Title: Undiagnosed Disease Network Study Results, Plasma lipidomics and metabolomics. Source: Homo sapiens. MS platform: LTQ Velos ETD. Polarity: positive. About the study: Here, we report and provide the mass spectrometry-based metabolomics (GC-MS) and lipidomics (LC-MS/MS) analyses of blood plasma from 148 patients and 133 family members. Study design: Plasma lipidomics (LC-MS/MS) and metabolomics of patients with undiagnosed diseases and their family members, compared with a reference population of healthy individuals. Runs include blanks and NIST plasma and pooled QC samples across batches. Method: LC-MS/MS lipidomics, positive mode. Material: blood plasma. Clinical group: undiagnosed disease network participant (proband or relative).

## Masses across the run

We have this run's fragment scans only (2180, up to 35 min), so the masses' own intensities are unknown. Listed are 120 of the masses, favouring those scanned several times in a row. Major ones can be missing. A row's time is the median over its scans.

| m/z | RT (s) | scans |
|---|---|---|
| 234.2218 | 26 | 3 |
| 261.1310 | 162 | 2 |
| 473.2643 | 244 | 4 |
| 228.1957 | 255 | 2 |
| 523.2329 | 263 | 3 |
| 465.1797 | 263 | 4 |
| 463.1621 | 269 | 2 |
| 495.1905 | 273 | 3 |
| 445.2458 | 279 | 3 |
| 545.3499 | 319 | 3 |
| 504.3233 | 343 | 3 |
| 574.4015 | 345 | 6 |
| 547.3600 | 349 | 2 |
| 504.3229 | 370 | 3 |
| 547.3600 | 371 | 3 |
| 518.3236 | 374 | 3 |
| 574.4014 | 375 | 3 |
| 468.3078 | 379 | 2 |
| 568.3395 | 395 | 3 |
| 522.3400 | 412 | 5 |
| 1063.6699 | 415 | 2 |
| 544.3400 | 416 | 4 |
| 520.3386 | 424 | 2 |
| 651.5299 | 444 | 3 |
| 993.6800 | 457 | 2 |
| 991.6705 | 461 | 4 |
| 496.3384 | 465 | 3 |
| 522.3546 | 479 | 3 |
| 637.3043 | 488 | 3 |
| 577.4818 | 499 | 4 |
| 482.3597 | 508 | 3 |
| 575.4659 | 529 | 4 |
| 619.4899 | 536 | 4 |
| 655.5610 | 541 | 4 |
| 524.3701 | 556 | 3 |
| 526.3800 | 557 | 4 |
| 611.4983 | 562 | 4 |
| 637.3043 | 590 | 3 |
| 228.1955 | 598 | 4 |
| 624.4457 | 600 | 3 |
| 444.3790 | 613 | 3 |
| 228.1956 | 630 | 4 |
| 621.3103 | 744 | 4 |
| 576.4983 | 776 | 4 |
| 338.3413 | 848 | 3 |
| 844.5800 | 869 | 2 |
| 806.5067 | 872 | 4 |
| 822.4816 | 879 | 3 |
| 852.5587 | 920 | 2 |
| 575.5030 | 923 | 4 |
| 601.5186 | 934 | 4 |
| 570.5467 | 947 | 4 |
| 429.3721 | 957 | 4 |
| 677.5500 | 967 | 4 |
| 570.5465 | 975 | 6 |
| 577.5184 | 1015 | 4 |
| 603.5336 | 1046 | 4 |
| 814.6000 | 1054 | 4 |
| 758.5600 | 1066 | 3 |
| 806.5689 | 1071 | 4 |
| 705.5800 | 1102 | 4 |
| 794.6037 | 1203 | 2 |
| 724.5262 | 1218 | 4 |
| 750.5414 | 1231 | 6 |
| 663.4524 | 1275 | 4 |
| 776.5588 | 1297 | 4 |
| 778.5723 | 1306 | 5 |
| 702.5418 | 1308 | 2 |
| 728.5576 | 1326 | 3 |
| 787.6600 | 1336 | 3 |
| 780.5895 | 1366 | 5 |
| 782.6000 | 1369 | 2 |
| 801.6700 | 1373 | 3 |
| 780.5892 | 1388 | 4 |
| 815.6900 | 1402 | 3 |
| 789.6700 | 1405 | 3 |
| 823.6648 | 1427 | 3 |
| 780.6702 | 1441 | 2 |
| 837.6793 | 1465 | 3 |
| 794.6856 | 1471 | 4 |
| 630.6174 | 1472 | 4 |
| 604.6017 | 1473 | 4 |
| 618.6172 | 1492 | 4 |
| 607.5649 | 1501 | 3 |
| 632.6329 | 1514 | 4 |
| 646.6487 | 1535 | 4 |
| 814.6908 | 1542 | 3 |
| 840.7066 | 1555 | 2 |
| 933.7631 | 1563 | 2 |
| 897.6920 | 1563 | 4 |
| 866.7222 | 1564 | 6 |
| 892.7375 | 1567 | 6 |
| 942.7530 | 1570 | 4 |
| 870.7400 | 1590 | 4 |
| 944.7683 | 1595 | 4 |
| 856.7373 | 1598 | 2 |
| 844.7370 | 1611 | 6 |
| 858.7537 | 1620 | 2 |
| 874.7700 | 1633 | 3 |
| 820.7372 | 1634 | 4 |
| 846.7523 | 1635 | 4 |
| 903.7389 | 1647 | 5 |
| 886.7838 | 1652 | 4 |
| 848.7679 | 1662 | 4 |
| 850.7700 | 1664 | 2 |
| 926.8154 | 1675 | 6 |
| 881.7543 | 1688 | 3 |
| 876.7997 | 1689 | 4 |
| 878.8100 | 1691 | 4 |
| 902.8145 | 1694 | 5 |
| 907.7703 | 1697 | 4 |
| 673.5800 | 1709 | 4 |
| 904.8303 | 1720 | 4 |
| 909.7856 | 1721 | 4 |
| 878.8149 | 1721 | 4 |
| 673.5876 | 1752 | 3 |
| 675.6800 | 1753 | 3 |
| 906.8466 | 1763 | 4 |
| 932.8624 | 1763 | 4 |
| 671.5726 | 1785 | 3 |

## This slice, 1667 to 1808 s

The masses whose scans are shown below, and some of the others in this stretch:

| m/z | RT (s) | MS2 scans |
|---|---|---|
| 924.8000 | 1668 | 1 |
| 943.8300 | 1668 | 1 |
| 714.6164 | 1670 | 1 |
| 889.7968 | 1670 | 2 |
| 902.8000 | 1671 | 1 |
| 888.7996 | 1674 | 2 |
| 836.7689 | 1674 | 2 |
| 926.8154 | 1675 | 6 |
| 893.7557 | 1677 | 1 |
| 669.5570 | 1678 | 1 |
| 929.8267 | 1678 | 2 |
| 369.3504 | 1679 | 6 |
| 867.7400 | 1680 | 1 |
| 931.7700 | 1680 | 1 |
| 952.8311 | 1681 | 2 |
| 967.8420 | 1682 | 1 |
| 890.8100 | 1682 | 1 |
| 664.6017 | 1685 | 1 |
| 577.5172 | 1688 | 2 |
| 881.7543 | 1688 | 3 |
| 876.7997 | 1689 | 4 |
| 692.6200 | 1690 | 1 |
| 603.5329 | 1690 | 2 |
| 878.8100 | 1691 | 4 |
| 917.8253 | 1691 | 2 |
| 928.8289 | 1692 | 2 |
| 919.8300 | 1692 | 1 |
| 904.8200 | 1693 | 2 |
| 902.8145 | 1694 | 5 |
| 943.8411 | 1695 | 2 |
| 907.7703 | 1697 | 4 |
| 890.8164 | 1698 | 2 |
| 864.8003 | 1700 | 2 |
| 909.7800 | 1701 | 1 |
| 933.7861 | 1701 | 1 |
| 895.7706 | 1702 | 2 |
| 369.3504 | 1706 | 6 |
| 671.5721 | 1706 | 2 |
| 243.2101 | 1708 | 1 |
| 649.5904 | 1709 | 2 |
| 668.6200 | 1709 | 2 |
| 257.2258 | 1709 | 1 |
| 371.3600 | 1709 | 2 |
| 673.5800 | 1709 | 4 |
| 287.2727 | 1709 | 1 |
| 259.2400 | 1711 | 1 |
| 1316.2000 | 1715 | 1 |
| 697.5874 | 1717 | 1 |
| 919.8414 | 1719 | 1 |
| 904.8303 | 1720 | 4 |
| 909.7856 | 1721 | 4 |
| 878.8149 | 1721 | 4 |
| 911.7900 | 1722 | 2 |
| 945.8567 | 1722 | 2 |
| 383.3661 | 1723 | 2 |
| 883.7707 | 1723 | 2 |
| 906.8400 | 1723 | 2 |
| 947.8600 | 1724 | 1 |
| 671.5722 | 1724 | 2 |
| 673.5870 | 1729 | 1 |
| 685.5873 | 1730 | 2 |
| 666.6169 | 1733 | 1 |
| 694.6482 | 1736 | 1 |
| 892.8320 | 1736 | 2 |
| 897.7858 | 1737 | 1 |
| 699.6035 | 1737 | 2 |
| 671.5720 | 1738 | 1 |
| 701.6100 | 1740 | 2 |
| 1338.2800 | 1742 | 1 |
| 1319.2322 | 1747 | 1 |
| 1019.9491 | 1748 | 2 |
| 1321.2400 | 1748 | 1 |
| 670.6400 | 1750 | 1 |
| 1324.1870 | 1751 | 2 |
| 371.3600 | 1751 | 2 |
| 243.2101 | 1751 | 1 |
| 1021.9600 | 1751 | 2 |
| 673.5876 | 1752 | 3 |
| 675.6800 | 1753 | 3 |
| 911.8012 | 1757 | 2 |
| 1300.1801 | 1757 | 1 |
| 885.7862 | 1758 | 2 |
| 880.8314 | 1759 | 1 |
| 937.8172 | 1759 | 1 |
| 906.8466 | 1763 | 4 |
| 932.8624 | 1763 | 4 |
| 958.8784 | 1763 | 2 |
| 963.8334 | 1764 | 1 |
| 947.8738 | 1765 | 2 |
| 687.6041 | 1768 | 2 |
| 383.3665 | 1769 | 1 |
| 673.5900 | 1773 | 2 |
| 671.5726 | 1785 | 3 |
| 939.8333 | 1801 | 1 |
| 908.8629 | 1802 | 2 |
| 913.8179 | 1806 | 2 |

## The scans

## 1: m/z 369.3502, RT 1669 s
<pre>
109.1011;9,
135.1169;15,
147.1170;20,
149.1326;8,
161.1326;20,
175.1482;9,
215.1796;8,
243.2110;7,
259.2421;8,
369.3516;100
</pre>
The ion is C27H45+. (p = 1.00).
Annotated peaks:
  369.3516 precursor
  259.2421 C19H31+
  243.2110 C18H27+
  215.1796 C16H23+
  175.1482 C13H19+
  161.1326 C12H17+
  149.1326 C11H17+
  147.1170 C11H15+
  135.1169 C10H15+
  109.1011 C8H13+

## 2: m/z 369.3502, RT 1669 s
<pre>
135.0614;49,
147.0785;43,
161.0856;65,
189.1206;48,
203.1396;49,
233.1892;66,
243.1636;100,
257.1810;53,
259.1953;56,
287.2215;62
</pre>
The ion is C27H45+. This scan alone may not settle the call. Much of the strong signal is not assigned to this ion.

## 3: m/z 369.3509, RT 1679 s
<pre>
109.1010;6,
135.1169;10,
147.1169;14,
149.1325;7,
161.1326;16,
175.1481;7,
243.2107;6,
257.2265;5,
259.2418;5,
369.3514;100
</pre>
The ion is C27H45+. (p = 1.00).
Annotated peaks:
  369.3514 precursor
  259.2418 C19H31+
  257.2265 C19H29+
  243.2107 C18H27+
  175.1481 C13H19+
  161.1326 C12H17+
  149.1325 C11H17+
  147.1169 C11H15+
  135.1169 C10H15+
  109.1010 C8H13+

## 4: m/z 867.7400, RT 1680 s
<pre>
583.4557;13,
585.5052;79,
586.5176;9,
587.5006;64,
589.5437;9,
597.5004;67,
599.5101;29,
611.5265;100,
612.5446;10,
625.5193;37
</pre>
Ion formula probably C54H100NaO6+. This scan alone may not settle the call.

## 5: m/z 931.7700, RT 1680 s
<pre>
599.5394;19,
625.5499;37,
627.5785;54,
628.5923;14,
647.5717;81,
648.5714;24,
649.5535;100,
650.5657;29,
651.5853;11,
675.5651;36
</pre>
C59H104NaO6+; most likely C59H104O6 as [M+Na]+. No structure assigned. This scan alone may not settle the call. (p = 0.89).
Annotated peaks:
  647.5717 C43H76NaO2+
  599.5394 C40H71O3+

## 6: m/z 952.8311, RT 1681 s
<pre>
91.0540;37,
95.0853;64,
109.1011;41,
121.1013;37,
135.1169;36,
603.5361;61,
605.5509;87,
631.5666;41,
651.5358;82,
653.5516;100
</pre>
[M+NH4]+ of TG 58:6, C61H106O6 (rule-based lipid annotation).
Annotated peaks:
  653.5516 C43H73O4+
  651.5358 C43H71O4+
  631.5666 C41H75O4+
  605.5509 C39H73O4+
  603.5361 C39H71O4+
  135.1169 C10H15+
  121.1013 C9H13+
  109.1011 C8H13+
  95.0853 C7H11+
  91.0540 C7H7+

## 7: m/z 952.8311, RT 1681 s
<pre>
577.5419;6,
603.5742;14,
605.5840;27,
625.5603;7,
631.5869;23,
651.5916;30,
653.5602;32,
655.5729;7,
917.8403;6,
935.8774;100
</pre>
The ion is C61H110NO6+.

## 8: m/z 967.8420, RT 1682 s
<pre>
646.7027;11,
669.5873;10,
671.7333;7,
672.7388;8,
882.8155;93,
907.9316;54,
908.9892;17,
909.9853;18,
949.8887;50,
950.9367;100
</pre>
Ion formula probably C61H111N2O6+. Another ion of the same compound would help confirm this.

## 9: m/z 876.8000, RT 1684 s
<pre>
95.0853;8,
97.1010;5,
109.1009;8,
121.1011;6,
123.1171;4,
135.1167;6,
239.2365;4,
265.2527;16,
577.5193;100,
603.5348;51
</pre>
Lipid: TG 52:2 (C55H102O6, [M+NH4]+).
Annotated peaks:
  603.5348 C39H71O4+
  577.5193 C37H69O4+
  265.2527 C18H33O+
  239.2365 C16H31O+
  135.1167 C10H15+
  123.1171 C9H15+
  121.1011 C9H13+
  109.1009 C8H13+
  97.1010 C7H13+
  95.0853 C7H11+

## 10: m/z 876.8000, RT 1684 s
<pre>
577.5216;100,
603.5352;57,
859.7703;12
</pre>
The ion is C55H106NO6+.

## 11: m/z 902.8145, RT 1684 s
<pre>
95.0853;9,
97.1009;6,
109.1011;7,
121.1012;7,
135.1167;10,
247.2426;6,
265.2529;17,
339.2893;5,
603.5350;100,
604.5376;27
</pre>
[M+NH4]+ of TG 54:3, C57H104O6 (rule-based lipid annotation). Only the total of carbons and double bonds is known.
Annotated peaks:
  603.5350 C39H71O4+
  339.2893 C21H39O3+
  265.2529 C18H33O+
  247.2426 C18H31+
  135.1167 C10H15+
  121.1012 C9H13+
  109.1011 C8H13+
  97.1009 C7H13+
  95.0853 C7H11+

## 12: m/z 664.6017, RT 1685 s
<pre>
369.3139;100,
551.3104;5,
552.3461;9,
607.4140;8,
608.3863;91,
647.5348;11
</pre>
Ion formula probably C45H78NO2+. This scan alone may not settle the call. Much of the strong signal is not assigned to this ion.

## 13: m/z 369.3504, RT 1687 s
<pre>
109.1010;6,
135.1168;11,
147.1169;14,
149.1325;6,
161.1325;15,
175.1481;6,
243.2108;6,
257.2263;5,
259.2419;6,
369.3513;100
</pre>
The ion is C27H45+. (p = 1.00).
Annotated peaks:
  369.3513 precursor
  259.2419 C19H31+
  257.2263 C19H29+
  243.2108 C18H27+
  175.1481 C13H19+
  161.1325 C12H17+
  149.1325 C11H17+
  147.1169 C11H15+
  135.1168 C10H15+
  109.1010 C8H13+

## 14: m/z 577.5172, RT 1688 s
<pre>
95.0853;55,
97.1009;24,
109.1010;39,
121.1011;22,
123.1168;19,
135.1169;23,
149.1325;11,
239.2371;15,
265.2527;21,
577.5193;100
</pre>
The ion is C37H69O4+. (p = 1.00).
Annotated peaks:
  577.5193 precursor
  265.2527 C18H33O+
  239.2371 C16H31O+
  149.1325 C11H17+
  135.1169 C10H15+
  123.1168 C9H15+
  121.1011 C9H13+
  109.1010 C8H13+
  97.1009 C7H13+
  95.0853 C7H11+

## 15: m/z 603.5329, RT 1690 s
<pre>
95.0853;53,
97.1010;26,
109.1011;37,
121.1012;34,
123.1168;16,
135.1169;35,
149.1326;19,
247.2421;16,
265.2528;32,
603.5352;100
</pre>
The ion is C39H71O4+. (p = 1.00).
Annotated peaks:
  603.5352 precursor
  265.2528 C18H33O+
  247.2421 C18H31+
  149.1326 C11H17+
  135.1169 C10H15+
  123.1168 C9H15+
  121.1012 C9H13+
  109.1011 C8H13+
  97.1010 C7H13+
  95.0853 C7H11+

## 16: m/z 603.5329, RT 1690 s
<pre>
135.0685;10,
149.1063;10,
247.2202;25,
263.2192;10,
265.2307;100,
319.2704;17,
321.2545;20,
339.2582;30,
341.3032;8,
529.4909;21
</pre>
The ion is C39H71O4+. This scan alone may not settle the call. Much of the strong signal is not assigned to this ion.

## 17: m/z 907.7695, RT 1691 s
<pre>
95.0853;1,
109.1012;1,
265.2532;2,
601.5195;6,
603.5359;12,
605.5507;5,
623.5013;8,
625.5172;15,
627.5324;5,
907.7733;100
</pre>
Comes out with scan 11, and together they fit one molecule, C57H104O6, as [M+NH4]+ there and [M+Na]+ here. That would make the ion C57H104NaO6+.
Annotated peaks:
  907.7733 precursor
  623.5013 C39H68NaO4+
  605.5507 C39H73O4+
  603.5359 C39H71O4+
  601.5195 C39H69O4+
  265.2532 C18H33O+
  109.1012 C8H13+
  95.0853 C7H11+

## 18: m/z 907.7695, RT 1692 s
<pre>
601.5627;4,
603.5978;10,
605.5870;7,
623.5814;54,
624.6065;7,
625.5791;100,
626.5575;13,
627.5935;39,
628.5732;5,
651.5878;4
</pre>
Elutes with scan 11, and together they fit one molecule, C57H104O6, as [M+NH4]+ there and [M+Na]+ here. The ion is then C57H104NaO6+.

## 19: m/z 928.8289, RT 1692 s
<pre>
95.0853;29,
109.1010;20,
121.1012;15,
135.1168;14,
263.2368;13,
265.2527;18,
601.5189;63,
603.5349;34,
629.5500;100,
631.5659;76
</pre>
Lipid: TG 56:4 (C59H106O6, [M+NH4]+).
Annotated peaks:
  631.5659 C41H75O4+
  629.5500 C41H73O4+
  603.5349 C39H71O4+
  601.5189 C39H69O4+
  265.2527 C18H33O+
  263.2368 C18H31O+
  135.1168 C10H15+
  121.1012 C9H13+
  109.1010 C8H13+
  95.0853 C7H11+

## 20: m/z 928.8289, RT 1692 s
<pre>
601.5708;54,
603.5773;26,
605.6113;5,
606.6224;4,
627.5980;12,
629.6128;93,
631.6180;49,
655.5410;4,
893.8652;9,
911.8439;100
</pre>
The ion is C59H110NO6+. This scan alone may not settle the call.

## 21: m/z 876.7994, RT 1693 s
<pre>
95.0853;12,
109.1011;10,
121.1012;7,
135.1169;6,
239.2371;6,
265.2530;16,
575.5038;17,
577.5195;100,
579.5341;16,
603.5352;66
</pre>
triacylglycerol; TG 52:2; C55H102O6; [M+NH4]+.
Annotated peaks:
  603.5352 C39H71O4+
  579.5341 C37H71O4+
  577.5195 C37H69O4+
  575.5038 C37H67O4+
  265.2530 C18H33O+
  239.2371 C16H31O+
  135.1169 C10H15+
  121.1012 C9H13+
  109.1011 C8H13+
  95.0853 C7H11+

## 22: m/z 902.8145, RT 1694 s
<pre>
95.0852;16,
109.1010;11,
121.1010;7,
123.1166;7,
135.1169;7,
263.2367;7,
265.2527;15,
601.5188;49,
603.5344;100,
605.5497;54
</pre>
[M+NH4]+ of TG 54:3, C57H104O6 (rule-based lipid annotation).
Annotated peaks:
  605.5497 C39H73O4+
  603.5344 C39H71O4+
  601.5188 C39H69O4+
  265.2527 C18H33O+
  263.2367 C18H31O+
  135.1169 C10H15+
  123.1166 C9H15+
  121.1010 C9H13+
  109.1010 C8H13+
  95.0852 C7H11+

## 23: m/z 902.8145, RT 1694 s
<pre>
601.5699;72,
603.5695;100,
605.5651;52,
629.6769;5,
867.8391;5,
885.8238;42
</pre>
The ion is C57H108NO6+. This scan alone may not settle the call.

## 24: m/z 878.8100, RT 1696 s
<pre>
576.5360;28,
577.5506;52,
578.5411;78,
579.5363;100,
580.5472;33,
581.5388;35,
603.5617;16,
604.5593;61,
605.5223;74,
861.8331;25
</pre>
Ion formula probably C55H106NO6+. What was isolated is the M+2 isotope of that ion.

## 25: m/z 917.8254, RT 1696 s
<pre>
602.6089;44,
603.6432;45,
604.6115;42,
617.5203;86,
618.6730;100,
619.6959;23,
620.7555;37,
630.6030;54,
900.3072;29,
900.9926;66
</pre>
Ion formula probably C57H109N2O6+. Another ion of the same compound would help confirm this.

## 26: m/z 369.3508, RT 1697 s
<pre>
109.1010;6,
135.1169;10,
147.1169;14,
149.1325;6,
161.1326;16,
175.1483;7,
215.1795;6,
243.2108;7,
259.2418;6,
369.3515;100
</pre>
The ion is C27H45+. (p = 1.00).
Annotated peaks:
  369.3515 precursor
  259.2418 C19H31+
  243.2108 C18H27+
  215.1795 C16H23+
  175.1483 C13H19+
  161.1326 C12H17+
  149.1325 C11H17+
  147.1169 C11H15+
  135.1169 C10H15+
  109.1010 C8H13+

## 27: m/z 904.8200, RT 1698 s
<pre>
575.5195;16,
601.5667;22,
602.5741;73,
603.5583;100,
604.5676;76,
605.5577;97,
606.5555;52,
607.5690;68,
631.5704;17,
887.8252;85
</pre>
Ion formula probably C57H108NO6+. What was isolated is the M+2 isotope of that ion.

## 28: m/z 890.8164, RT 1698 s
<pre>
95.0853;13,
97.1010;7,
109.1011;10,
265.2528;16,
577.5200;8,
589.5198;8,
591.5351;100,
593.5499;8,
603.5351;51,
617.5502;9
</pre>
triacylglycerol; TG 53:2; C56H104O6; [M+NH4]+.
Annotated peaks:
  617.5502 C40H73O4+
  603.5351 C39H71O4+
  593.5499 C38H73O4+
  591.5351 C38H71O4+
  589.5198 C38H69O4+
  577.5200 C37H69O4+
  265.2528 C18H33O+
  109.1011 C8H13+
  97.1010 C7H13+
  95.0853 C7H11+

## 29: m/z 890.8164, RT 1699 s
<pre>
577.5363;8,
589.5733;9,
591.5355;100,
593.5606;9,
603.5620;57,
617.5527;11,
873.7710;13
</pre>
C56H108NO6+; most likely C56H104O6 as [M+NH4]+. No structure assigned. (p = 0.96).
Annotated peaks:
  591.5355 C38H71O4+

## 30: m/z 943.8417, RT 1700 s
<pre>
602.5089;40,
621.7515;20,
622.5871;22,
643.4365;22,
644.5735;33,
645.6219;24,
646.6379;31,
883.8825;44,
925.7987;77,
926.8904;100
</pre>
Ion formula probably C59H111N2O6+. Another ion of the same compound would help confirm this.

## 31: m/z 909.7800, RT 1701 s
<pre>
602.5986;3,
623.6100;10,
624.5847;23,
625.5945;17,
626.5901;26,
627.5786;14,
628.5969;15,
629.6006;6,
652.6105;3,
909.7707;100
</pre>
Ion formula probably C57H104NaO6+. What was isolated is the M+2 isotope of that ion.

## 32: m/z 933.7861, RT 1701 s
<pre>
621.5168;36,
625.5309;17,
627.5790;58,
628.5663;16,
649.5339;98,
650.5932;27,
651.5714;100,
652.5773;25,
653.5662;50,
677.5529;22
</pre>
The ion is C59H106NaO6+. Another ion of the same compound would help confirm this.

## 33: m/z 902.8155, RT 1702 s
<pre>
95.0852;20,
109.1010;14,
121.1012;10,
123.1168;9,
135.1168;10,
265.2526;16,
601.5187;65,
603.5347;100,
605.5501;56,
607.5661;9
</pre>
Level 3: TG 54:3 | C57H104O6 | [M+NH4]+. Sum composition; the individual chains are not resolved.
Annotated peaks:
  607.5661 C39H75O4+
  605.5501 C39H73O4+
  603.5347 C39H71O4+
  601.5187 C39H69O4+
  265.2526 C18H33O+
  135.1168 C10H15+
  123.1168 C9H15+
  121.1012 C9H13+
  109.1010 C8H13+
  95.0852 C7H11+

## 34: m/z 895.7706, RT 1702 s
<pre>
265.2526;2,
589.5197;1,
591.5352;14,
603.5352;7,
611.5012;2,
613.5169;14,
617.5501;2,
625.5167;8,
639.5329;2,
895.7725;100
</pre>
Comes out with scan 28, and together they fit one molecule, C56H104O6, as [M+NH4]+ there and [M+Na]+ here. So this ion is probably C56H104NaO6+.
Annotated peaks:
  895.7725 precursor
  639.5329 C40H72NaO4+
  625.5167 C39H70NaO4+
  617.5501 C40H73O4+
  611.5012 C38H68NaO4+
  603.5352 C39H71O4+
  591.5352 C38H71O4+
  589.5197 C38H69O4+
  265.2526 C18H33O+

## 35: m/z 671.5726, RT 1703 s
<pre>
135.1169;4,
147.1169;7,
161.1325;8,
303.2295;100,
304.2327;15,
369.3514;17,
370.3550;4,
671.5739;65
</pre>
Tentatively the lipid CE 18:2 (C45H76O2, [M+Na]+). (p = 0.57).
Annotated peaks:
  671.5739 precursor
  369.3514 C27H45+
  303.2295 C18H32NaO2+
  161.1325 C12H17+
  147.1169 C11H15+
  135.1169 C10H15+

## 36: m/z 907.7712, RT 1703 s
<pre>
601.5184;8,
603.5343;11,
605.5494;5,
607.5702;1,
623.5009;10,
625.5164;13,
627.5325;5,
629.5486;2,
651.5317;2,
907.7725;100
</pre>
This mass peaks at the same time as that of scan 11, and the two masses fit one molecule, C57H104O6, as [M+NH4]+ there and [M+Na]+ here. The ion is then C57H104NaO6+.
Annotated peaks:
  907.7725 precursor
  651.5317 C41H72NaO4+
  625.5164 C39H70NaO4+
  623.5009 C39H68NaO4+
  603.5343 C39H71O4+

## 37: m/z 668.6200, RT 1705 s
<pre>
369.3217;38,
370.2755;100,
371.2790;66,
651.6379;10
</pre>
Ion formula probably C41H82NO5+. This scan alone may not settle the call. Much of the strong signal is not assigned to this ion.

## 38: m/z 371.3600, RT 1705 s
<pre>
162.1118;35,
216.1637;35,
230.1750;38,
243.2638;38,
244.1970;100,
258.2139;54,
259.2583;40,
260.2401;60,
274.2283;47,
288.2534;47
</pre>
No formula scored well. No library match.

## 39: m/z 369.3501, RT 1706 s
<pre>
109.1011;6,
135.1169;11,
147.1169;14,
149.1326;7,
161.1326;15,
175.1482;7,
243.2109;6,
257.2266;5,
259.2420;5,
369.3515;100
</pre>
The ion is C27H45+. (p = 1.00).
Annotated peaks:
  369.3515 precursor
  259.2420 C19H31+
  257.2266 C19H29+
  243.2109 C18H27+
  175.1482 C13H19+
  161.1326 C12H17+
  149.1326 C11H17+
  147.1169 C11H15+
  135.1169 C10H15+
  109.1011 C8H13+

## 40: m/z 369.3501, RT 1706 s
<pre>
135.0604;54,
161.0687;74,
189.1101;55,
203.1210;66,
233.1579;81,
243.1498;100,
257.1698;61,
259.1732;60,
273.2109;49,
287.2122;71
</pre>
The ion is C27H45+. This scan alone may not settle the call. Much of the strong signal is not assigned to this ion.

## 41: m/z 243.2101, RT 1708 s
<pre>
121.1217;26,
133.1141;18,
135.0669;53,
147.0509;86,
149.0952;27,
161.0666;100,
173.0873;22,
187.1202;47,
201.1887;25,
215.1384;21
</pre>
The ion is C18H27+. This scan alone may not settle the call. Much of the strong signal is not assigned to this ion.

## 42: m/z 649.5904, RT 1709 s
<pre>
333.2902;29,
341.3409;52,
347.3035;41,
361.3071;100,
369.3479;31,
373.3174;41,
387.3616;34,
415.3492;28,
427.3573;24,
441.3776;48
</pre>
Elutes with scan 35, and together they fit one molecule, C45H76O2, as [M+Na]+ there and [M+H]+ here. The ion is then C45H77O2+.

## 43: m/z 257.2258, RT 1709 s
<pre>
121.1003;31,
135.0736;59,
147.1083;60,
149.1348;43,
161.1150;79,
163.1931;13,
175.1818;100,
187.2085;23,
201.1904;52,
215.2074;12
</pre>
The ion is C19H29+. This scan alone may not settle the call. Much of the strong signal is not assigned to this ion.

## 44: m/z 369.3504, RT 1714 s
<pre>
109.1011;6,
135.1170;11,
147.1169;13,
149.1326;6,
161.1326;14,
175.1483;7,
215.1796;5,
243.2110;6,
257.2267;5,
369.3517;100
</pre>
The ion is C27H45+. (p = 1.00).
Annotated peaks:
  369.3517 precursor
  257.2267 C19H29+
  243.2110 C18H27+
  215.1796 C16H23+
  175.1483 C13H19+
  161.1326 C12H17+
  149.1326 C11H17+
  147.1169 C11H15+
  135.1170 C10H15+
  109.1011 C8H13+

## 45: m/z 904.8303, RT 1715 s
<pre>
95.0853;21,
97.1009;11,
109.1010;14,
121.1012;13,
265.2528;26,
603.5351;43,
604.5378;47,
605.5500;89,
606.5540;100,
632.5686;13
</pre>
Level 3: TG 54:2 | C57H106O6 | [M+NH4]+.
Annotated peaks:
  605.5500 C39H73O4+
  603.5351 C39H71O4+
  265.2528 C18H33O+
  121.1012 C9H13+
  109.1010 C8H13+
  97.1009 C7H13+
  95.0853 C7H11+

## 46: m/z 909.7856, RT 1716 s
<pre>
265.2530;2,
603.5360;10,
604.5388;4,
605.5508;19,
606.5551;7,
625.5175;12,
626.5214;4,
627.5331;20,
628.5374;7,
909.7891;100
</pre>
Comes out with scan 45, and together they fit one molecule, C57H106O6, as [M+NH4]+ there and [M+Na]+ here. That would make the ion C57H106NaO6+.
Annotated peaks:
  909.7891 precursor
  625.5175 C39H70NaO4+
  605.5508 C39H73O4+
  603.5360 C39H71O4+
  265.2530 C18H33O+

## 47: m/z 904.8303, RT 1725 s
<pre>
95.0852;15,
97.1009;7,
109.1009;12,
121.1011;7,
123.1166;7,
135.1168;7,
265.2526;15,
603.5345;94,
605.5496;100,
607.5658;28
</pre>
Lipid: TG 54:2 (C57H106O6, [M+NH4]+). Only the total of carbons and double bonds is known.
Annotated peaks:
  607.5658 C39H75O4+
  605.5496 C39H73O4+
  603.5345 C39H71O4+
  265.2526 C18H33O+
  135.1168 C10H15+
  123.1166 C9H15+
  121.1011 C9H13+
  109.1009 C8H13+
  97.1009 C7H13+
  95.0852 C7H11+

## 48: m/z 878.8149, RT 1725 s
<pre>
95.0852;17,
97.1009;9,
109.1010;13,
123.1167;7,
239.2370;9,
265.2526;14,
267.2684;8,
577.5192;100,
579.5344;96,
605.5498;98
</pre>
Level 3: TG 52:1 | C55H104O6 | [M+NH4]+. Sum composition; the individual chains are not resolved.
Annotated peaks:
  605.5498 C39H73O4+
  579.5344 C37H71O4+
  577.5192 C37H69O4+
  267.2684 C18H35O+
  265.2526 C18H33O+
  239.2370 C16H31O+
  123.1167 C9H15+
  109.1010 C8H13+
  97.1009 C7H13+
  95.0852 C7H11+

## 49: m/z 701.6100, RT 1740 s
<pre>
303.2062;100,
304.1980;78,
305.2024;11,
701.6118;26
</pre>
Ion formula probably C47H80NaO2+. What was isolated is the M+2 isotope of that ion.

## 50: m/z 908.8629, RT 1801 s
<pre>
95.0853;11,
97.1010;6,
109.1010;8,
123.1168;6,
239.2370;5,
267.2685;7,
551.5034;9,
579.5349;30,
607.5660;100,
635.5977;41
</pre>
Lipid: TG 54:0 (C57H110O6, [M+NH4]+). Only the total of carbons and double bonds is known.
Annotated peaks:
  635.5977 C41H79O4+
  607.5660 C39H75O4+
  579.5349 C37H71O4+
  551.5034 C35H67O4+
  267.2685 C18H35O+
  239.2370 C16H31O+
  123.1168 C9H15+
  109.1010 C8H13+
  97.1010 C7H13+
  95.0853 C7H11+

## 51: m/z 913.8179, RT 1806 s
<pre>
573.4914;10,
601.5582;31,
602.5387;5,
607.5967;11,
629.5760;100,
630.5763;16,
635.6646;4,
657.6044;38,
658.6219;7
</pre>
Comes out with scan 50, and the two masses fit one molecule, C57H110O6, as [M+NH4]+ there and [M+Na]+ here. The ion is then C57H110NaO6+.

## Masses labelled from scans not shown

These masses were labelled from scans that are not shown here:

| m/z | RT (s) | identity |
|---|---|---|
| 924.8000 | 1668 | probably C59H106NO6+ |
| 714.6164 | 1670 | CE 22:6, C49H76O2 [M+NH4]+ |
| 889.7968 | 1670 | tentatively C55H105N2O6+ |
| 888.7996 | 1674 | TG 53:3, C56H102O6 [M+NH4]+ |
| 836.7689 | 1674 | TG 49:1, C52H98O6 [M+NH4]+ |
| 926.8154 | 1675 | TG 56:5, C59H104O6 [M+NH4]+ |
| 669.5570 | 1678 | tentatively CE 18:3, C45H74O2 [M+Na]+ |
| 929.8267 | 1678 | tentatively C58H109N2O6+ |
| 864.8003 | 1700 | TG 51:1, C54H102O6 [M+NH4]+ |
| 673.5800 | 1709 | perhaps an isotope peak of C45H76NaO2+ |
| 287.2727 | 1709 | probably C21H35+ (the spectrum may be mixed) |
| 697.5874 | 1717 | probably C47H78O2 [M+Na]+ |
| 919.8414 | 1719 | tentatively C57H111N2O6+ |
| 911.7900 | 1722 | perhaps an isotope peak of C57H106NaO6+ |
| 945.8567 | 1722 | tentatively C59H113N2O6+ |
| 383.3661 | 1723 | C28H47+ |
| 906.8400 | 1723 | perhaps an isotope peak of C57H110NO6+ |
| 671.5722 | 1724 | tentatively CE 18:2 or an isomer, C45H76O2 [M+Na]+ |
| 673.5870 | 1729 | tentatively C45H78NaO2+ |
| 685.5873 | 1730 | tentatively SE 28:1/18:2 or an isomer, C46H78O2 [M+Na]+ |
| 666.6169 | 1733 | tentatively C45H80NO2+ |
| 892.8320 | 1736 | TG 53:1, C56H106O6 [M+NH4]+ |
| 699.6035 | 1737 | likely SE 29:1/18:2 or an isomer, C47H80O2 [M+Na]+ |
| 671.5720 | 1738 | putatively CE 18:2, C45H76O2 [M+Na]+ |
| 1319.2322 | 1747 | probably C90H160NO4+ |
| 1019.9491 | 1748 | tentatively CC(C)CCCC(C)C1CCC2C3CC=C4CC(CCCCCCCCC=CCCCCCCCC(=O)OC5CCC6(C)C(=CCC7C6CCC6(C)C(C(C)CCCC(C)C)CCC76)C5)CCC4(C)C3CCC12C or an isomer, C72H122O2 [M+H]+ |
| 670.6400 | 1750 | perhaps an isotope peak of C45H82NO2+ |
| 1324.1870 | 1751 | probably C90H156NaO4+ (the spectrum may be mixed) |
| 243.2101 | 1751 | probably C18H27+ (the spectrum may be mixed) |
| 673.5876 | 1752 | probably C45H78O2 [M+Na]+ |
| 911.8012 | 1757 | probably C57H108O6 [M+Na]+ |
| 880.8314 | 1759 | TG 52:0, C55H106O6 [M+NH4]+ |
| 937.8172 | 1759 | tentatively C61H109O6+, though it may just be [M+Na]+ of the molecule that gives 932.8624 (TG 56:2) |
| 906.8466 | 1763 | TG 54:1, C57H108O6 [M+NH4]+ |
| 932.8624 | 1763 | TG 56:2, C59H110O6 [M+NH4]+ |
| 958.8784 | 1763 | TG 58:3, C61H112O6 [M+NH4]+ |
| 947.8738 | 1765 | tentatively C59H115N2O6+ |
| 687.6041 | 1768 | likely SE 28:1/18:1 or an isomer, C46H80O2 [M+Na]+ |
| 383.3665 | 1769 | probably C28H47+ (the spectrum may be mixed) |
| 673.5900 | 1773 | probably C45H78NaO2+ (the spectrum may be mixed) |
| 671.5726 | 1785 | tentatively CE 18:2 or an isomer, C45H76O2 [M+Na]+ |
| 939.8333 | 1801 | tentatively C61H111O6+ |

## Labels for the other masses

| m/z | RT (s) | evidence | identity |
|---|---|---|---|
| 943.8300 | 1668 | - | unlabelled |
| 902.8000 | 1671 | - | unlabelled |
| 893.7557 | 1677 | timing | probably [M+Na]+ of the molecule that gives 888.7996 (TG 53:3) |
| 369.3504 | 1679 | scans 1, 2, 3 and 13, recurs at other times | C27H45+ (perhaps background, or a peak's tail) |
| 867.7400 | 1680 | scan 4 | tentatively C54H100NaO6+ |
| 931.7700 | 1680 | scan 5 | probably C59H104O6 [M+Na]+ |
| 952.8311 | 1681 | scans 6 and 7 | TG 58:6, C61H106O6 [M+NH4]+ |
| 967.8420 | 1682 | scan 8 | tentatively C61H111N2O6+ |
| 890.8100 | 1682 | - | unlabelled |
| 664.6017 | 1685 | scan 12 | tentatively C45H78NO2+ (the spectrum may be mixed) |
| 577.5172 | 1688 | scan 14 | C37H69O4+ |
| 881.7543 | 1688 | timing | probably [M+Na]+ of the molecule that gives 876.7997 (TG 52:2) |
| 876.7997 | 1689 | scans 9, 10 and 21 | TG 52:2, C55H102O6 [M+NH4]+ |
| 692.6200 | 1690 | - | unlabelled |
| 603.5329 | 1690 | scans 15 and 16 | C39H71O4+ |
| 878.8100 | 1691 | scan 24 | perhaps an isotope peak of C55H106NO6+ |
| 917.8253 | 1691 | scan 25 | tentatively C57H109N2O6+ |
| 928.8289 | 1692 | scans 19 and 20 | TG 56:4, C59H106O6 [M+NH4]+ |
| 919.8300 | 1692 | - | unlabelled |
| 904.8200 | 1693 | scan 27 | perhaps an isotope peak of C57H108NO6+ |
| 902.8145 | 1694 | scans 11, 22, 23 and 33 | TG 54:3, C57H104O6 [M+NH4]+ |
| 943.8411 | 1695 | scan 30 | tentatively C59H111N2O6+ |
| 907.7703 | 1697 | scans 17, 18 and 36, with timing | probably [M+Na]+ of the molecule that gives 902.8145 (TG 54:3) |
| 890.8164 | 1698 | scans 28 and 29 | TG 53:2, C56H104O6 [M+NH4]+ |
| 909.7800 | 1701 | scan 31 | perhaps an isotope peak of C57H104NaO6+ |
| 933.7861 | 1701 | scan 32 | probably C59H106NaO6+ |
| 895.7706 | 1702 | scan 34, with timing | probably [M+Na]+ of the molecule that gives 890.8164 (TG 53:2) |
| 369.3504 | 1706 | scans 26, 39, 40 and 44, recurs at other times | C27H45+ (perhaps background, or a peak's tail) |
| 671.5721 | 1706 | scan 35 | tentatively CE 18:2, C45H76O2 [M+Na]+ |
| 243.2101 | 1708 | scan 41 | probably C18H27+ (the spectrum may be mixed) |
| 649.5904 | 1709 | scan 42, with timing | probably [M+H]+ of the molecule that gives 671.5721 (tentatively CE 18:2) |
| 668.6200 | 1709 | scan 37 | tentatively C41H82NO5+ (the spectrum may be mixed) |
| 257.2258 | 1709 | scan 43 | probably C19H29+ (the spectrum may be mixed) |
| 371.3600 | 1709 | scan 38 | unlabelled |
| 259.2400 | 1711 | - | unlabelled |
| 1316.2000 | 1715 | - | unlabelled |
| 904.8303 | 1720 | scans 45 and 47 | TG 54:2, C57H106O6 [M+NH4]+ |
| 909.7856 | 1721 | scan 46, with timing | probably [M+Na]+ of the molecule that gives 904.8303 (TG 54:2) |
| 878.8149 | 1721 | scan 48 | TG 52:1, C55H104O6 [M+NH4]+ |
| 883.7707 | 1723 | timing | probably [M+Na]+ of the molecule that gives 878.8149 (TG 52:1) |
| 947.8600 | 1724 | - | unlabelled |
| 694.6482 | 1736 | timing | probably [M+NH4]+ of the molecule that gives 699.6035 (likely SE 29:1/18:2 or an isomer) |
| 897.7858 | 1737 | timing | probably [M+Na]+ of the molecule that gives 892.8320 (TG 53:1) |
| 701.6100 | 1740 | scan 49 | perhaps an isotope peak of C47H80NaO2+ |
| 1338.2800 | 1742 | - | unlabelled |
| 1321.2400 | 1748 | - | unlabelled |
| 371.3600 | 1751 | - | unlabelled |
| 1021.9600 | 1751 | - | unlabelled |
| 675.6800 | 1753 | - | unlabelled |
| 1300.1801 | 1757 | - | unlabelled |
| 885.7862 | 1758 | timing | probably [M+Na]+ of the molecule that gives 880.8314 (TG 52:0) |
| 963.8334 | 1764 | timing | probably [M+Na]+ of the molecule that gives 958.8784 (TG 58:3) |
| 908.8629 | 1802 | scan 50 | TG 54:0, C57H110O6 [M+NH4]+ |
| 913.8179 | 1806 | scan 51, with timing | probably [M+Na]+ of the molecule that gives 908.8629 (TG 54:0) |

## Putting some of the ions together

- At 1674 s, 2 masses probably come from one molecule, TG 53:3 (C56H102O6): 888.7996 [M+NH4]+ and 893.7557 [M+Na]+.
- At 1689 s, 2 masses probably come from one molecule, TG 52:2 (C55H102O6): 876.7997 [M+NH4]+ and 881.7543 [M+Na]+.
- At 1694 s, 2 masses probably come from one molecule, TG 54:3 (C57H104O6): 902.8145 [M+NH4]+ and 907.7703 [M+Na]+.
- At 1698 s, 2 masses probably come from one molecule, TG 53:2 (C56H104O6): 890.8164 [M+NH4]+ and 895.7706 [M+Na]+.
- At 1706 s, 2 masses probably come from one molecule, tentatively CE 18:2 (C45H76O2): 671.5721 [M+Na]+ and 649.5904 [M+H]+.
- At 1720 s, 2 masses probably come from one molecule, TG 54:2 (C57H106O6): 904.8303 [M+NH4]+ and 909.7856 [M+Na]+.
- At 1721 s, 2 masses probably come from one molecule, TG 52:1 (C55H104O6): 878.8149 [M+NH4]+ and 883.7707 [M+Na]+.
- At 1736 s, 2 masses probably come from one molecule, TG 53:1 (C56H106O6): 892.8320 [M+NH4]+ and 897.7858 [M+Na]+.
- At 1737 s, 2 masses probably come from one molecule, likely SE 29:1/18:2 or an isomer (C47H80O2): 699.6035 [M+Na]+ and 694.6482 [M+NH4]+.
- At 1759 s, 2 masses probably come from one molecule, TG 52:0 (C55H106O6): 880.8314 [M+NH4]+ and 885.7862 [M+Na]+.
- At 1763 s, 2 masses probably come from one molecule, TG 58:3 (C61H112O6): 958.8784 [M+NH4]+ and 963.8334 [M+Na]+.
- At 1802 s, 2 masses probably come from one molecule, TG 54:0 (C57H110O6): 908.8629 [M+NH4]+ and 913.8179 [M+Na]+.